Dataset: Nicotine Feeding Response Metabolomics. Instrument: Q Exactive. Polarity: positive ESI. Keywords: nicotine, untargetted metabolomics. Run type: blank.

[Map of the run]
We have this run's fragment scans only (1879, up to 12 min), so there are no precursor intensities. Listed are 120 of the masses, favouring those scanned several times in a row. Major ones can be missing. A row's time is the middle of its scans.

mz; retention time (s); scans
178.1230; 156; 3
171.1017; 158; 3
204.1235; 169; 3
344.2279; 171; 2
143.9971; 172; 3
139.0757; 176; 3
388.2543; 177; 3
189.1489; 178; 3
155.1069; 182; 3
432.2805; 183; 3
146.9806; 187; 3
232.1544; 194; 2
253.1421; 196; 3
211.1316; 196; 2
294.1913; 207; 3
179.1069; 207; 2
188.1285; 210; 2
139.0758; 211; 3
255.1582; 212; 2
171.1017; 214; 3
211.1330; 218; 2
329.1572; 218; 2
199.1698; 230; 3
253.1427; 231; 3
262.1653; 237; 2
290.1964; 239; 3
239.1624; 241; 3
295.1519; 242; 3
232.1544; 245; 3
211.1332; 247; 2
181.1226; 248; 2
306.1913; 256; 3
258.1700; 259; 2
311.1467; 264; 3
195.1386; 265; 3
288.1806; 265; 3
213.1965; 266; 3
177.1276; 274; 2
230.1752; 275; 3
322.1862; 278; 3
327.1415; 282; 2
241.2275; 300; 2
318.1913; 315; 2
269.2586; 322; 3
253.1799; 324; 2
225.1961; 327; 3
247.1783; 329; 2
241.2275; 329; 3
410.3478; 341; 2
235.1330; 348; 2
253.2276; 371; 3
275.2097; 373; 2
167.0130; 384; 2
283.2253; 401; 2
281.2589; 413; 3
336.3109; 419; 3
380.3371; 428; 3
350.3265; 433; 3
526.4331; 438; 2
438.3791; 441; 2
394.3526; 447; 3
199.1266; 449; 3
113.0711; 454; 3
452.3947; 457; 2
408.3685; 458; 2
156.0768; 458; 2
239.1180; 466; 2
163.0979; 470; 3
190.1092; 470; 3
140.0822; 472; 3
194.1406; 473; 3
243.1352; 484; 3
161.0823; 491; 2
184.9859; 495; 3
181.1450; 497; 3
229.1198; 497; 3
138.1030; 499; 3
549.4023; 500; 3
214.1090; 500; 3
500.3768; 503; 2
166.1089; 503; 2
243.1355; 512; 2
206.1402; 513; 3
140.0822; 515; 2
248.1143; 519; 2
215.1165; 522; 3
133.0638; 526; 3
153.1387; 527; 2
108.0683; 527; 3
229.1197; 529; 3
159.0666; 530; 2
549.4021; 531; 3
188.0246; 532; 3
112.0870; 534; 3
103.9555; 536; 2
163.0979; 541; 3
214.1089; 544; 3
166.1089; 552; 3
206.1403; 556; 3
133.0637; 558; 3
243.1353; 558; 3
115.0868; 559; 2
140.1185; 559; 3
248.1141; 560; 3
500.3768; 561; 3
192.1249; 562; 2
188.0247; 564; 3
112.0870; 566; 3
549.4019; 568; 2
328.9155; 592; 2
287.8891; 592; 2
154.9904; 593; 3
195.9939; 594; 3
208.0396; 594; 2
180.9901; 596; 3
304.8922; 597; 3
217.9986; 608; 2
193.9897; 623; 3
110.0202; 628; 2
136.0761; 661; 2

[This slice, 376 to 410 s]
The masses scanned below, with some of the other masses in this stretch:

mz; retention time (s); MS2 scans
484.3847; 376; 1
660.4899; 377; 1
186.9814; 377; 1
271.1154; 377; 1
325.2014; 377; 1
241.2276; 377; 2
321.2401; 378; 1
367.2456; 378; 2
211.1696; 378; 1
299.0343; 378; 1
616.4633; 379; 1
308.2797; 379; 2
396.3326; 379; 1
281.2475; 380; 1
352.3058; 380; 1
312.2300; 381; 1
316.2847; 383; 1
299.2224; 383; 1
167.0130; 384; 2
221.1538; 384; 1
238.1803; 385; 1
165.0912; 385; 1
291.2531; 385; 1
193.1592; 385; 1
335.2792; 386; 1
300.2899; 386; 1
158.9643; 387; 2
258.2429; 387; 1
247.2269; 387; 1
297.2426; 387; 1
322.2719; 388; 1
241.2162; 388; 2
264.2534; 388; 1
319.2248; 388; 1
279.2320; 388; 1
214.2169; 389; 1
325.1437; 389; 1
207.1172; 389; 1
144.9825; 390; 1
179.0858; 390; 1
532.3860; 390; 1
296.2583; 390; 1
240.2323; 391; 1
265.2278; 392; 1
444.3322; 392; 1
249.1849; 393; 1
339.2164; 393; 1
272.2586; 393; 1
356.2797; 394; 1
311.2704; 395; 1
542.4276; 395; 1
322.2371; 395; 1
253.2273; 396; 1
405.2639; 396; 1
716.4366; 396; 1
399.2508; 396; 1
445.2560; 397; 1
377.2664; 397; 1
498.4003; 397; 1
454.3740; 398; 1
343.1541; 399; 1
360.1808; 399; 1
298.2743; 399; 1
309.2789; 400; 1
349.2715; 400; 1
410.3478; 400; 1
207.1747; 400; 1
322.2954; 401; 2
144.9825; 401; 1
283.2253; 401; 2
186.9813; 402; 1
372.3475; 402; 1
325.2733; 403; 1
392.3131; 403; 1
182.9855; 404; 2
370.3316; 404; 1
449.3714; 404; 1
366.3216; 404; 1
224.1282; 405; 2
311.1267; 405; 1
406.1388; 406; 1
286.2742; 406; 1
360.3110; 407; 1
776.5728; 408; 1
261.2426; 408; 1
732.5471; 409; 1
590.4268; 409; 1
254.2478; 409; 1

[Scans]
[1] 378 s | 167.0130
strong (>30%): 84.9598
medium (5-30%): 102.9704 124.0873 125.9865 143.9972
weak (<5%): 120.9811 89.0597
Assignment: Probably not a sample metabolite as such: calcium adduct ion, CaC5H7N2O2+. Estimated probability 0.89.

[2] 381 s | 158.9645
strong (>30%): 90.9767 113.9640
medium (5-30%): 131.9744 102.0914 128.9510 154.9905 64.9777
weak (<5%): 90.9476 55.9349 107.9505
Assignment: Reads as salt cluster ion. Estimated probability 0.80.

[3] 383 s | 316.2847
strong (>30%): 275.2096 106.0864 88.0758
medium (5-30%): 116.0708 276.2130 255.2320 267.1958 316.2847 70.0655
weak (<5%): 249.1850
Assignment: Ion C18H38NO3+, likely [M+H]+ of C18H37NO3; structure open. Estimated probability 0.89. Class: Fatty Acyls.
Peaks:
  m/z 70.0655 C4H8N+
  m/z 88.0758 C4H10NO+
  m/z 106.0864 C4H12NO2+
  m/z 116.0708 C5H10NO2+
  m/z 255.2320 C16H31O2+ (C2H7NO lost)
  m/z 316.2847 C18H38NO3+ precursor
Structure candidates for C18H37NO3 [M+H]+, most likely first:
  0.38 N,N-bis(2-hydroxyethyl)tetradecanamide, CCCCCCCCCCCCCC(=O)N(CCO)CCO
  0.62 other

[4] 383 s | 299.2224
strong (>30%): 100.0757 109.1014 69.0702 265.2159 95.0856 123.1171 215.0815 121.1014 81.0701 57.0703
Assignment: By mass alone: 123.1171 C9H15+, 121.1014 C9H13+, 109.1014 C8H13+, 95.0856 C7H11+, 81.0701 C6H9+, 69.0702 C5H9+, 57.0703 C4H9+.

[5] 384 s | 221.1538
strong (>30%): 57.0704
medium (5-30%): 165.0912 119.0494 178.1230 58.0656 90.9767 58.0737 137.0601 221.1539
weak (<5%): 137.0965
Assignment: [M+H]+ of C14H20O2, probably 2,6-Di-tert-butyl-1,4-benzoquinone, CC(C)(C)C1=CC(=O)C=C(C(C)(C)C)C1=O. Estimated probability 0.83.
Peaks:
  m/z 57.0704 C4H9+ (*C(C)(C)C)
  m/z 119.0494 C8H7O+ (C6H14O lost)
  m/z 137.0601 C8H9O2+ (C6H12 lost)
  m/z 137.0965 C9H13O+ (C5H8O lost)
  m/z 165.0912 C10H13O2+ (*C1=CC(=O)C=C(C(C)(C)C)C1=O)
  m/z 221.1539 C14H21O2+ precursor
Structure candidates for C14H20O2 [M+H]+, most likely first:
  0.83 2,6-Di-tert-butyl-1,4-benzoquinone, CC(C)(C)C1=CC(=O)C=C(C(C)(C)C)C1=O
  0.07 CC(C)(C)C1=CC(=O)C(C(C)(C)C)=CC1=O
  0.10 other

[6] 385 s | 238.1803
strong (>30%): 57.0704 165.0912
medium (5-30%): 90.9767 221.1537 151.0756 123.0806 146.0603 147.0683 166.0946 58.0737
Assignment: Appears at about the same time as scan 5, and the two masses fit one molecule, C14H20O2, as [M+H]+ there and [M+NH4]+ here. [M+NH4]+ of C14H20O2; best candidate, uncertain: 2,6-Di-tert-butyl-1,4-benzoquinone, CC(C)(C)C1=CC(=O)C=C(C(C)(C)C)C1=O. Estimated probability 0.61.
Peaks:
  m/z 57.0704 C4H9+ (C10H15NO2 lost)
  m/z 151.0756 C9H11O2+ (C5H13N lost)
  m/z 165.0912 C10H13O2+ (C4H11N lost)
  m/z 221.1537 C14H21O2+ (NH3 lost)
Structure candidates for C14H20O2 [M+NH4]+, most likely first:
  0.61 2,6-Di-tert-butyl-1,4-benzoquinone, CC(C)(C)C1=CC(=O)C=C(C(C)(C)C)C1=O
  0.12 CC(C)(C)C1=CC(=O)C(C(C)(C)C)=CC1=O
  0.27 other

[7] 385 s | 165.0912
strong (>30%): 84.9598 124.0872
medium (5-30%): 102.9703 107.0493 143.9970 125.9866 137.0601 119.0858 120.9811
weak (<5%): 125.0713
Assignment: Ion C10H13O2+, likely [M+H]+ of C10H12O2; structure open. Some main peaks are unassigned, so the spectrum may be mixed.

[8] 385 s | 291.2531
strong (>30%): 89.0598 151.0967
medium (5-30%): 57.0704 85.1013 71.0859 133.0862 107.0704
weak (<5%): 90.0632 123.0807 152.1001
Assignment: [M+H]+ of C16H34O4; a weak lead is 2-[2-(2-decoxyethoxy)ethoxy]ethanol, CCCCCCCCCCOCCOCCOCCO or something close to it. Estimated probability 0.54. Class: Organooxygen compounds.
Peaks:
  m/z 57.0704 C4H9+
  m/z 71.0859 C5H11+
  m/z 85.1013 C6H13+
  m/z 107.0704 C4H11O3+ (C12H24O lost)
  m/z 151.0967 C6H15O4+ (C10H20 lost)

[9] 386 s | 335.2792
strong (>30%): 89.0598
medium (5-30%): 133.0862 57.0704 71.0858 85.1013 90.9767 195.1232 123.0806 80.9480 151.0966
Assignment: [M+H]+ of C18H38O5; a weak lead is 2-[2-[2-(2-decoxyethoxy)ethoxy]ethoxy]ethanol, CCCCCCCCCCOCCOCCOCCOCCO or something close to it. Estimated probability 0.66. Class: Organooxygen compounds.
Peaks:
  m/z 57.0704 C4H9+
  m/z 71.0858 C5H11+
  m/z 85.1013 C6H13+
  m/z 151.0966 C6H15O4+ (C12H24O lost)
  m/z 195.1232 C8H19O5+ (C10H20 lost)

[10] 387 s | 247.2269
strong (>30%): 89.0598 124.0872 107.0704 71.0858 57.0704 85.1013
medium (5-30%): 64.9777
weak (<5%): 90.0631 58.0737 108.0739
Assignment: [M+H]+ of C14H30O3; a weak lead is 2-(2-decoxyethoxy)ethanol, CCCCCCCCCCOCCOCCO or something close to it. Estimated probability 0.55. Class: Organooxygen compounds.
Peaks:
  m/z 57.0704 C4H9+ (C10H22O3 lost)
  m/z 71.0858 C5H11+ (C9H20O3 lost)
  m/z 85.1013 C6H13+ (C8H18O3 lost)
  m/z 107.0704 C4H11O3+ (C10H20 lost)

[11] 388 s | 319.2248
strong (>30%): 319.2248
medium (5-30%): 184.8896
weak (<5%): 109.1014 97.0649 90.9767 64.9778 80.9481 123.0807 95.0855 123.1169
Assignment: Composition C18H32NaO3+; not identified further. Another ion of the same compound would help confirm this.

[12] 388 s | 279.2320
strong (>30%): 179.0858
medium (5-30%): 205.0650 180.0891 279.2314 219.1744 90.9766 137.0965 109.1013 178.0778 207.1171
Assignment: Tentative composition C18H31O2+. Some main peaks are unassigned, so the spectrum may be mixed.

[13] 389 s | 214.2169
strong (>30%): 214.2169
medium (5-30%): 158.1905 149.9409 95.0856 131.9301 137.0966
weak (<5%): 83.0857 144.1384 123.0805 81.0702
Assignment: Tentative composition C13H28NO+.

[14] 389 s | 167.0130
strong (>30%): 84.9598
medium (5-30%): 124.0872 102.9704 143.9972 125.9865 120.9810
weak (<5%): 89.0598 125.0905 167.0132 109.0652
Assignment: Probably not a sample metabolite as such: calcium adduct ion, CaC5H7N2O2+. Estimated probability 0.89.

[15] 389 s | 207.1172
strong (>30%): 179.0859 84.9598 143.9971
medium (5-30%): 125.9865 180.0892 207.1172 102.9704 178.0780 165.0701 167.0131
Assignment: Probably not a sample metabolite as such: calcium adduct ion, CaC10H19N2+. Estimated probability 0.59.

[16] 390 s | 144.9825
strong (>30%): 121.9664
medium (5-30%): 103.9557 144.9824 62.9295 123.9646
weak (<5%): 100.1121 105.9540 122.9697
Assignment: Reads as inorganic or metal-containing ion. Estimated probability 0.80.

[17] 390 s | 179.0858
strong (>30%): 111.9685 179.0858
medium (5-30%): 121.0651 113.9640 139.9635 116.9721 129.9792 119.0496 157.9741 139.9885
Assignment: Reads as inorganic or metal-containing ion. Estimated probability 0.80.

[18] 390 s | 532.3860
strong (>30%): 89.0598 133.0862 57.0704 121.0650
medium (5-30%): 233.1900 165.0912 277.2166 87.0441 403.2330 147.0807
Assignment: [M+NH4]+ of C28H50O8, probably CC(C)(C)CC(C)(C)c1ccc(OCCOCCOCCOCCOCCOCCOCCO)cc1. Estimated probability 0.77. Class: Benzene and substituted derivatives.
Peaks:
  m/z 57.0704 C4H9+ (*C(C)(C)C)
  m/z 87.0441 C4H7O2+
  m/z 121.0650 C8H9O+
  m/z 147.0807 C10H11O+
  m/z 165.0912 C10H13O2+
  m/z 233.1900 C16H25O+ (*CCOc1ccc(C(C)(C)CC(C)(C)C)cc1)
  m/z 277.2166 C18H29O2+ (*CCOCCOc1ccc(C(C)(C)CC(C)(C)C)cc1)
  m/z 403.2330 C20H35O8+ (*c1ccc(OCCOCCOCCOCCOCCOCCOCCO)cc1)
Structure candidates for C28H50O8 [M+NH4]+, most likely first:
  0.77 CC(C)(C)CC(C)(C)c1ccc(OCCOCCOCCOCCOCCOCCOCCO)cc1
  0.23 other

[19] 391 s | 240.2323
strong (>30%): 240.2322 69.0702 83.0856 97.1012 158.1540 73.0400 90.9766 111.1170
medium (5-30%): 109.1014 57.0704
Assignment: Tentative composition C15H30NO+. Estimated probability 0.65.
Peaks:
  m/z 57.0704 C4H9+ (C11H21NO lost)
  m/z 69.0702 C5H9+ (C10H21NO lost)
  m/z 83.0856 C6H11+ (C9H19NO lost)
  m/z 97.1012 C7H13+ (C8H17NO lost)
  m/z 109.1014 C8H13+ (C7H17NO lost)
  m/z 111.1170 C8H15+ (C7H15NO lost)
  m/z 158.1540 C9H20NO+ (C6H10 lost)
  m/z 240.2322 C15H30NO+ precursor

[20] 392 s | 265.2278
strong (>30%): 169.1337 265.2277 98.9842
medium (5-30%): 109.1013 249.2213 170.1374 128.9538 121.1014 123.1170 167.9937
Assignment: Tentative composition C16H29N2O+. The call may need more than this one scan. Estimated probability 0.75.
Peaks:
  m/z 109.1013 C8H13+ (C8H16N2O lost)
  m/z 121.1014 C9H13+ (C7H16N2O lost)
  m/z 123.1170 C9H15+ (C7H14N2O lost)
  m/z 169.1337 C9H17N2O+ (C7H12 lost)
  m/z 265.2277 C16H29N2O+ precursor
Structure candidates for C16H28N2O [M+H]+, most likely first:
  0.06 CCCCCCCCCCC(=O)CCn1ccnc1 (in silico)
  0.06 1-imidazol-1-yltridecan-1-one, CCCCCCCCCCCCC(=O)n1ccnc1
  0.88 other

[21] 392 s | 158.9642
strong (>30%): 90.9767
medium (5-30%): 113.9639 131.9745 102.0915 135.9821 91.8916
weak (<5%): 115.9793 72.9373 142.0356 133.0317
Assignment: Reads as salt cluster ion. Estimated probability 0.80.

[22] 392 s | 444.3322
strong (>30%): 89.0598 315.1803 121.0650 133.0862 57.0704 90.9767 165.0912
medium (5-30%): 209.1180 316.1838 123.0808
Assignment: [M+NH4]+ of C24H42O6, probably CC(C)(C)CC(C)(C)c1ccc(OCCOCCOCCOCCOCCO)cc1. Estimated probability 0.74. Class: Benzene and substituted derivatives.
Peaks:
  m/z 57.0704 C4H9+ (*C(C)(C)C)
  m/z 121.0650 C8H9O+
  m/z 165.0912 C10H13O2+
  m/z 209.1180 C12H17O3+
  m/z 315.1803 C16H27O6+ (*c1ccc(OCCOCCOCCOCCOCCO)cc1)
Structure candidates for C24H42O6 [M+NH4]+, most likely first:
  0.74 CC(C)(C)CC(C)(C)c1ccc(OCCOCCOCCOCCOCCO)cc1
  0.26 other

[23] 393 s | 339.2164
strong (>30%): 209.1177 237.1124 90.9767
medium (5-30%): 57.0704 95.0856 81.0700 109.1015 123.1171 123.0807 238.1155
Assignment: Tentative composition C19H31O5+. Estimated probability 0.57.
Peaks:
  m/z 57.0704 C4H9+
  m/z 81.0700 C6H9+
  m/z 95.0856 C7H11+
  m/z 109.1015 C8H13+
  m/z 123.1171 C9H15+
  m/z 209.1177 C12H17O3+ (C7H14O2 lost)
  m/z 237.1124 C13H17O4+ (C6H14O lost)

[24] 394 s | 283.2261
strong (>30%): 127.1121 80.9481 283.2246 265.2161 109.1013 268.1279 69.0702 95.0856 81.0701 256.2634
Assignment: Losses from the precursor: H2O to 265.2161. By mass alone: 127.1121 C8H15O+, 109.1013 C8H13+, 95.0856 C7H11+, 81.0701 C6H9+, 69.0702 C5H9+.

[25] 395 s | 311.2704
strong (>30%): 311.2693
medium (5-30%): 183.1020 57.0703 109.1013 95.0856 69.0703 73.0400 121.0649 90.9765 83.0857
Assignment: By mass alone: 109.1013 C8H13+, 95.0856 C7H11+, 83.0857 C6H11+, 73.0400 C2H5N2O+, 69.0703 C5H9+, 57.0703 C4H9+.

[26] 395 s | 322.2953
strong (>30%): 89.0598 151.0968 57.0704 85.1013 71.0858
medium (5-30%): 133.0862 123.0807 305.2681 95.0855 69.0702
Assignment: [M+NH4]+ of C17H36O4; a weak lead is 2-[2-(2-undecoxyethoxy)ethoxy]ethanol, CCCCCCCCCCCOCCOCCOCCO or something close to it. Estimated probability 0.68. Class: Organooxygen compounds.
Peaks:
  m/z 57.0704 C4H9+
  m/z 69.0702 C5H9+
  m/z 71.0858 C5H11+
  m/z 85.1013 C6H13+
  m/z 95.0855 C7H11+
  m/z 151.0968 C6H15O4+ (C11H25N lost)
  m/z 305.2681 C17H37O4+ (NH3 lost)

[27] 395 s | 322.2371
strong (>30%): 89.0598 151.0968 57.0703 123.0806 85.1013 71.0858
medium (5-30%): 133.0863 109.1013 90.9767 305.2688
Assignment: Ion C19H32NO3+, likely [M+NH4]+ of C19H28O3; structure open. Estimated probability 0.86.
Peaks:
  m/z 57.0703 C4H9+
  m/z 71.0858 C5H11+
  m/z 85.1013 C6H13+
  m/z 109.1013 C8H13+

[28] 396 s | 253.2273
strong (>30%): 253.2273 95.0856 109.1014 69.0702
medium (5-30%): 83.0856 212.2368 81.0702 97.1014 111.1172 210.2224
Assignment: Tentative composition C15H29N2O+. This scan alone may not settle the call. Estimated probability 0.81.
Peaks:
  m/z 69.0702 C5H9+ (C10H20N2O lost)
  m/z 81.0702 C6H9+ (C9H20N2O lost)
  m/z 83.0856 C6H11+ (C9H18N2O lost)
  m/z 95.0856 C7H11+ (C8H18N2O lost)
  m/z 97.1014 C7H13+ (C8H16N2O lost)
  m/z 109.1014 C8H13+ (C7H16N2O lost)
  m/z 111.1172 C8H15+ (C7H14N2O lost)
  m/z 210.2224 C14H28N+ (HNCO lost)
  m/z 253.2273 C15H29N2O+ precursor

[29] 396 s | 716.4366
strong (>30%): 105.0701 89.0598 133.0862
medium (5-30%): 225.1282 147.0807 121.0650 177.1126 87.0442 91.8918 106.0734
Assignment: Tentative composition C40H62NO10+. Estimated probability 0.57.
Peaks:
  m/z 87.0442 C4H7O2+
  m/z 105.0701 C8H9+
  m/z 121.0650 C8H9O+
  m/z 147.0807 C10H11O+
  m/z 225.1282 C16H17O+

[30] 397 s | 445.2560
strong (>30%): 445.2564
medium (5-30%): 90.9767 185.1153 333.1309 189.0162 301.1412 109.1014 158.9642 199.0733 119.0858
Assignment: Tentative composition C24H38NaO6+. Estimated probability 0.72.
Peaks:
  m/z 109.1014 C8H13+
  m/z 119.0858 C9H11+
  m/z 185.1153 C8H18NaO3+
  m/z 189.0162 C8H6NaO4+
  m/z 199.0733 C11H12NaO2+
  m/z 301.1412 C16H22NaO4+ (C8H16O2 lost)
  m/z 333.1309 C16H22NaO6+ (C8H16 lost)
  m/z 445.2564 C24H38NaO6+ precursor

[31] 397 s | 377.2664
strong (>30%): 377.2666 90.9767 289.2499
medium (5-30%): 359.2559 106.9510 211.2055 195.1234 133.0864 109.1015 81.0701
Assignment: Tentative composition C21H38NaO4+. Estimated probability 0.78.
Peaks:
  m/z 81.0701 C6H9+
  m/z 109.1015 C8H13+
  m/z 211.2055 C14H27O+ (C7H11NaO3 lost)
  m/z 289.2499 C18H34NaO+ (C3H4O3 lost)
  m/z 359.2559 C21H36NaO3+ (H2O lost)
  m/z 377.2666 C21H38NaO4+ precursor
Structure candidates for C21H38O4 [M+Na]+, most likely first:
  0.46 Rioprostil, CCCCC(C)(O)CC=CC1C(O)CC(=O)C1CCCCCCCO
  0.54 other

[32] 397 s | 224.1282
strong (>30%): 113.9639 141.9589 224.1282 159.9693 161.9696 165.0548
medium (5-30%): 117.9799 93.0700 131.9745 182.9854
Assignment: Tentative composition C12H18NO3+. The call may need more than this one scan. Some main peaks are unassigned, so the spectrum may be mixed.

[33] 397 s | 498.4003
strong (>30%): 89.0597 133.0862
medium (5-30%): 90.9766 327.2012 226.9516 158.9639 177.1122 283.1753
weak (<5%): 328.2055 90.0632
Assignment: [M+NH4]+ of C25H52O8; a weak lead is CCCCCCCCCCCOCCOCCOCCOCCOCCOCCOCCO or something close to it. Estimated probability 0.65. Class: Organooxygen compounds.
Peaks:
  m/z 89.0597 C4H9O2+
  m/z 133.0862 C6H13O3+
  m/z 177.1122 C8H17O4+
  m/z 283.1753 C12H27O7+
  m/z 327.2012 C14H31O8+ (C11H25N lost)

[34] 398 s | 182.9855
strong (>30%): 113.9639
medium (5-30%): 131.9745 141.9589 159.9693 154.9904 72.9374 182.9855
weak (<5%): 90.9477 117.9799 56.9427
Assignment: Reads as inorganic or metal-containing ion. Estimated probability 0.80.

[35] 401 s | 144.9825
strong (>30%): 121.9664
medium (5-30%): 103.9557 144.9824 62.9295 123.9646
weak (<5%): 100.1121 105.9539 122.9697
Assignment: Reads as inorganic or metal-containing ion. Estimated probability 0.80.

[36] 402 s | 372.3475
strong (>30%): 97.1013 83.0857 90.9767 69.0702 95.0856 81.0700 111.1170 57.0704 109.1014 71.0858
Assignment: Composition C22H46NO3+; not identified further. Estimated probability 0.99.
Peaks:
  m/z 57.0704 C4H9+
  m/z 69.0702 C5H9+
  m/z 71.0858 C5H11+
  m/z 81.0700 C6H9+
  m/z 83.0857 C6H11+
  m/z 95.0856 C7H11+
  m/z 97.1013 C7H13+
  m/z 109.1014 C8H13+
  m/z 111.1170 C8H15+

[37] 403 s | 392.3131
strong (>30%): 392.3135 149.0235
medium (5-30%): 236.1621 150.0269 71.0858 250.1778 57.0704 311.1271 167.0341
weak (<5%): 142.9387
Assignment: Composition C22H43NNaO3+; not identified further. Another ion of the same compound would help confirm this.

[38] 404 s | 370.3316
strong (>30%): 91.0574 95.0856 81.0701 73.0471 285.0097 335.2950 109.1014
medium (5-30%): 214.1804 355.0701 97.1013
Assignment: Composition C22H44NO3+; not identified further. Estimated probability 0.98.
Peaks:
  m/z 81.0701 C6H9+
  m/z 95.0856 C7H11+
  m/z 97.1013 C7H13+
  m/z 109.1014 C8H13+
  m/z 214.1804 C12H24NO2+ (C10H20O lost)
  m/z 335.2950 C22H39O2+ (H2O + NH3 lost)

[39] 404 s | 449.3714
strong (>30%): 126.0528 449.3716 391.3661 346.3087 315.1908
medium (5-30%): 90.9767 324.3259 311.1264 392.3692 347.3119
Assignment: [M+Na]+ of C25H50N2O3; a weak lead is carboxymethyl-dimethyl-[3-(octadecanoylamino)propyl]azanium, CCCCCCCCCCCCCCCCCC(=O)NCCC[N+](C)(C)CC(=O)[O-] or something close to it. This scan alone may not settle the call. Estimated probability 0.52.
Peaks:
  m/z 126.0528 C4H9NNaO2+
  m/z 324.3259 C21H42NO+ (C4H8NNaO2 lost)
  m/z 346.3087 C21H41NNaO+ (C4H9NO2 lost)
  m/z 391.3661 C23H48N2NaO+ (C2H2O2 lost)
  m/z 449.3716 C25H50N2NaO3+ precursor

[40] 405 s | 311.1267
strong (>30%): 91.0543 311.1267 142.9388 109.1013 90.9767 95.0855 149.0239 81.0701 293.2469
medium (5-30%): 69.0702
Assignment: By mass alone: 109.1013 C8H13+, 95.0855 C7H11+, 91.0543 C7H7+, 81.0701 C6H9+, 69.0702 C5H9+.

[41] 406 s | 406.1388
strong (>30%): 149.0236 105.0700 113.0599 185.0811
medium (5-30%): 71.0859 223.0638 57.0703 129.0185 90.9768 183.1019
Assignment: By mass alone: 129.0185 C5H5O4+, 113.0599 C6H9O2+, 105.0700 C8H9+, 71.0859 C5H11+, 57.0703 C4H9+.

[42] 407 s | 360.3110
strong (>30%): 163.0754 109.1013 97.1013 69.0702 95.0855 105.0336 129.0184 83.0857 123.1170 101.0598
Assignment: Ion C20H42NO4+, likely [M+NH4]+ of C20H38O4; structure open. Estimated probability 0.84.
Peaks:
  m/z 69.0702 C5H9+
  m/z 83.0857 C6H11+
  m/z 95.0855 C7H11+
  m/z 97.1013 C7H13+
  m/z 101.0598 C5H9O2+
  m/z 105.0336 C7H5O+
  m/z 109.1013 C8H13+
  m/z 123.1170 C9H15+

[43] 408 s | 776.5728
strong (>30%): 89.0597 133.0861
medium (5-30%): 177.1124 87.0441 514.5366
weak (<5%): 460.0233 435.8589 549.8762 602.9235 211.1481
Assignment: Tentative composition C38H82NO14+. Estimated probability 0.59.
Peaks:
  m/z 87.0441 C4H7O2+
  m/z 89.0597 C4H9O2+
  m/z 133.0861 C6H13O3+
  m/z 177.1124 C8H17O4+
  m/z 211.1481 C16H19+
  m/z 514.5366 C36H68N+
Structure candidates for C38H78O14 [M+NH4]+, most likely first:
  0.46 CCCCCCCCCCCCOCCOCCOCCOCCOCCOCCOCCOCCOCCOCCOCCOCCOCCO
  0.54 other

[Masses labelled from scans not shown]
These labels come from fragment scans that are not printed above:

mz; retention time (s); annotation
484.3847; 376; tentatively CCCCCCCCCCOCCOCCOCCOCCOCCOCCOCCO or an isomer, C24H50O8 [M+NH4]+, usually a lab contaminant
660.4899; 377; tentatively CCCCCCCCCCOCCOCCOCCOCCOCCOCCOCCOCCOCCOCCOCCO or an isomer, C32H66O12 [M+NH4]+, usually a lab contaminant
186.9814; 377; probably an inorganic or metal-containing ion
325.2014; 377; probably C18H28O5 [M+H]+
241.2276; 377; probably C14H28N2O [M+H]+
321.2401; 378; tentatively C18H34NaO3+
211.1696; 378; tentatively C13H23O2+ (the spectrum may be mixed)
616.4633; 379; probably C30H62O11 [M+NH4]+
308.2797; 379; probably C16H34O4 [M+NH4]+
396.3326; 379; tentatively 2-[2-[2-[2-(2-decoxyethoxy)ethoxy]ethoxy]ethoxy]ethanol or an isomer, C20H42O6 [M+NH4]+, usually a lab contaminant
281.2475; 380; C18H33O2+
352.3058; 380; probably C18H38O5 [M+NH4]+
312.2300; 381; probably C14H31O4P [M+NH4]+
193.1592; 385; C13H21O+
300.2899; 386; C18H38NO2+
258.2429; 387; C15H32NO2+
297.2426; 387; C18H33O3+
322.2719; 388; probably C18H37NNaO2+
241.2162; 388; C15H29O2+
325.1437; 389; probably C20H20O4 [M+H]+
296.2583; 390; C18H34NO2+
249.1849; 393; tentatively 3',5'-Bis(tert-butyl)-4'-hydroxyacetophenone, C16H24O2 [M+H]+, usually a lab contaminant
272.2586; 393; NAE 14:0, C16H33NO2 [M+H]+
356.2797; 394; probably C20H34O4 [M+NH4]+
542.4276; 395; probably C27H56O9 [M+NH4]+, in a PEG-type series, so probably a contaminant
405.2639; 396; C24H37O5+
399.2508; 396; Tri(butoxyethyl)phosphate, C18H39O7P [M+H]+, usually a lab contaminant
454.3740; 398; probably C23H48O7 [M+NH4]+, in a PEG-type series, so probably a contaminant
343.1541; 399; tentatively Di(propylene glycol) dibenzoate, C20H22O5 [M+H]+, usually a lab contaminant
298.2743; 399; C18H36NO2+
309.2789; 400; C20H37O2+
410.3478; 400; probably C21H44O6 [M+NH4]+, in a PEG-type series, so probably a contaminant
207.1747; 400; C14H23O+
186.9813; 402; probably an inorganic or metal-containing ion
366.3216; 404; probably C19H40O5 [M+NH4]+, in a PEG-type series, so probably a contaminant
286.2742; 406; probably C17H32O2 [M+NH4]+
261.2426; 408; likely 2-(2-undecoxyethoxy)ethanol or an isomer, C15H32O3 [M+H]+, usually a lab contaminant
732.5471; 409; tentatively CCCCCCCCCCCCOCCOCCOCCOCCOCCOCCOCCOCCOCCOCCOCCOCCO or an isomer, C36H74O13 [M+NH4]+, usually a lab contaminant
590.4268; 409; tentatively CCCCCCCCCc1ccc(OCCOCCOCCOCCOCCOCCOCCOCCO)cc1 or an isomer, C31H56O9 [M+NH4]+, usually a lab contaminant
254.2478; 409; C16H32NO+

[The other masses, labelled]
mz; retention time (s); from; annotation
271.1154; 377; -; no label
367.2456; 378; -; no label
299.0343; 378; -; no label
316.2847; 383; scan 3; probably C18H37NO3 [M+H]+
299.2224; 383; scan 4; no label
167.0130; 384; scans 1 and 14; probably a calcium adduct ion
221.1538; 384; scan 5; likely 2,6-Di-tert-butyl-1,4-benzoquinone, C14H20O2 [M+H]+, usually a lab contaminant
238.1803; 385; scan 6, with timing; probably [M+NH4]+ of the molecule that gives 221.1538 (likely 2,6-Di-tert-butyl-1,4-benzoquinone), usually a lab contaminant
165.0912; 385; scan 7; probably C10H12O2 [M+H]+ (the spectrum may be mixed)
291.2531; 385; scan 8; tentatively 2-[2-(2-decoxyethoxy)ethoxy]ethanol or an isomer, C16H34O4 [M+H]+, usually a lab contaminant
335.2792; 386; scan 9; tentatively 2-[2-[2-(2-decoxyethoxy)ethoxy]ethoxy]ethanol or an isomer, C18H38O5 [M+H]+, usually a lab contaminant
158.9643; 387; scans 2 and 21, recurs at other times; probably a salt cluster ion (perhaps background, or a peak's tail)
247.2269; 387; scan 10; tentatively 2-(2-decoxyethoxy)ethanol or an isomer, C14H30O3 [M+H]+, usually a lab contaminant
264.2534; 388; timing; probably [M+NH4]+ of the molecule that gives 247.2269 (tentatively 2-(2-decoxyethoxy)ethanol or an isomer), usually a lab contaminant
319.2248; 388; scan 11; probably C18H32NaO3+
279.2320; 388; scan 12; tentatively C18H31O2+ (the spectrum may be mixed)
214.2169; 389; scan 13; tentatively C13H28NO+
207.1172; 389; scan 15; probably a calcium adduct ion
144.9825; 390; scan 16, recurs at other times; probably an inorganic or metal-containing ion (perhaps background, or a peak's tail)
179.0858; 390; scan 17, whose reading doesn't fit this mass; no label
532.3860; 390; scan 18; likely CC(C)(C)CC(C)(C)c1ccc(OCCOCCOCCOCCOCCOCCOCCO)cc1, C28H50O8 [M+NH4]+, usually a lab contaminant
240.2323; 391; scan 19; tentatively C15H30NO+
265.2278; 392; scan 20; tentatively C16H29N2O+
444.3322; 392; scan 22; likely CC(C)(C)CC(C)(C)c1ccc(OCCOCCOCCOCCOCCO)cc1, C24H42O6 [M+NH4]+, usually a lab contaminant
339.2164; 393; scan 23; tentatively C19H31O5+
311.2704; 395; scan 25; no label
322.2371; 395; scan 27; probably C19H28O3 [M+NH4]+
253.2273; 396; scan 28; tentatively C15H29N2O+
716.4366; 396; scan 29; tentatively C40H62NO10+
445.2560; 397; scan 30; tentatively C24H38NaO6+
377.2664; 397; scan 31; tentatively C21H38NaO4+
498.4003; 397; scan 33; tentatively CCCCCCCCCCCOCCOCCOCCOCCOCCOCCOCCO or an isomer, C25H52O8 [M+NH4]+, usually a lab contaminant
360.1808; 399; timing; probably [M+NH4]+ of the molecule that gives 343.1541 (tentatively Di(propylene glycol) dibenzoate), usually a lab contaminant
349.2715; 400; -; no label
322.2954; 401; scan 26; tentatively 2-[2-(2-undecoxyethoxy)ethoxy]ethanol or an isomer, C17H36O4 [M+NH4]+, usually a lab contaminant
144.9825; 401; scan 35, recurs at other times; probably an inorganic or metal-containing ion (perhaps background, or a peak's tail)
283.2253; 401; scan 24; no label
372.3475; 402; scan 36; C22H46NO3+
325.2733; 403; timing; probably [M+H-H2O]+ of the molecule that gives 360.3110 (C20H38O4)
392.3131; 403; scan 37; probably C22H43NNaO3+
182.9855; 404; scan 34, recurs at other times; probably an inorganic or metal-containing ion (perhaps background, or a peak's tail)
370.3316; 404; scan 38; C22H44NO3+
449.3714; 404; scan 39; tentatively carboxymethyl-dimethyl-[3-(octadecanoylamino)propyl]azanium or an isomer, C25H50N2O3 [M+Na]+, usually a lab contaminant
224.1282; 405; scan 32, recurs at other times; tentatively C12H18NO3+ (the spectrum may be mixed) (perhaps background, or a peak's tail)
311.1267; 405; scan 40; no label
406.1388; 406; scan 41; no label
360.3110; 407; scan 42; probably C20H38O4 [M+NH4]+
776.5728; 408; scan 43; tentatively C38H82NO14+, in a PEG-type series, so probably a contaminant

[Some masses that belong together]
- At 384 s, 2 masses probably come from one molecule, likely 2,6-Di-tert-butyl-1,4-benzoquinone (C14H20O2), usually a lab contaminant: 221.1538 [M+H]+ and 238.1803 [M+NH4]+.
- At 387 s, 2 masses probably come from one molecule, tentatively 2-(2-decoxyethoxy)ethanol or an isomer (C14H30O3), usually a lab contaminant: 247.2269 [M+H]+ and 264.2534 [M+NH4]+.
- At 399 s, 2 masses probably come from one molecule, tentatively Di(propylene glycol) dibenzoate (C20H22O5), usually a lab contaminant: 343.1541 [M+H]+ and 360.1808 [M+NH4]+.
- At 407 s, 2 masses probably come from one molecule, C20H38O4: 360.3110 [M+NH4]+ and 325.2733 [M+H-H2O]+.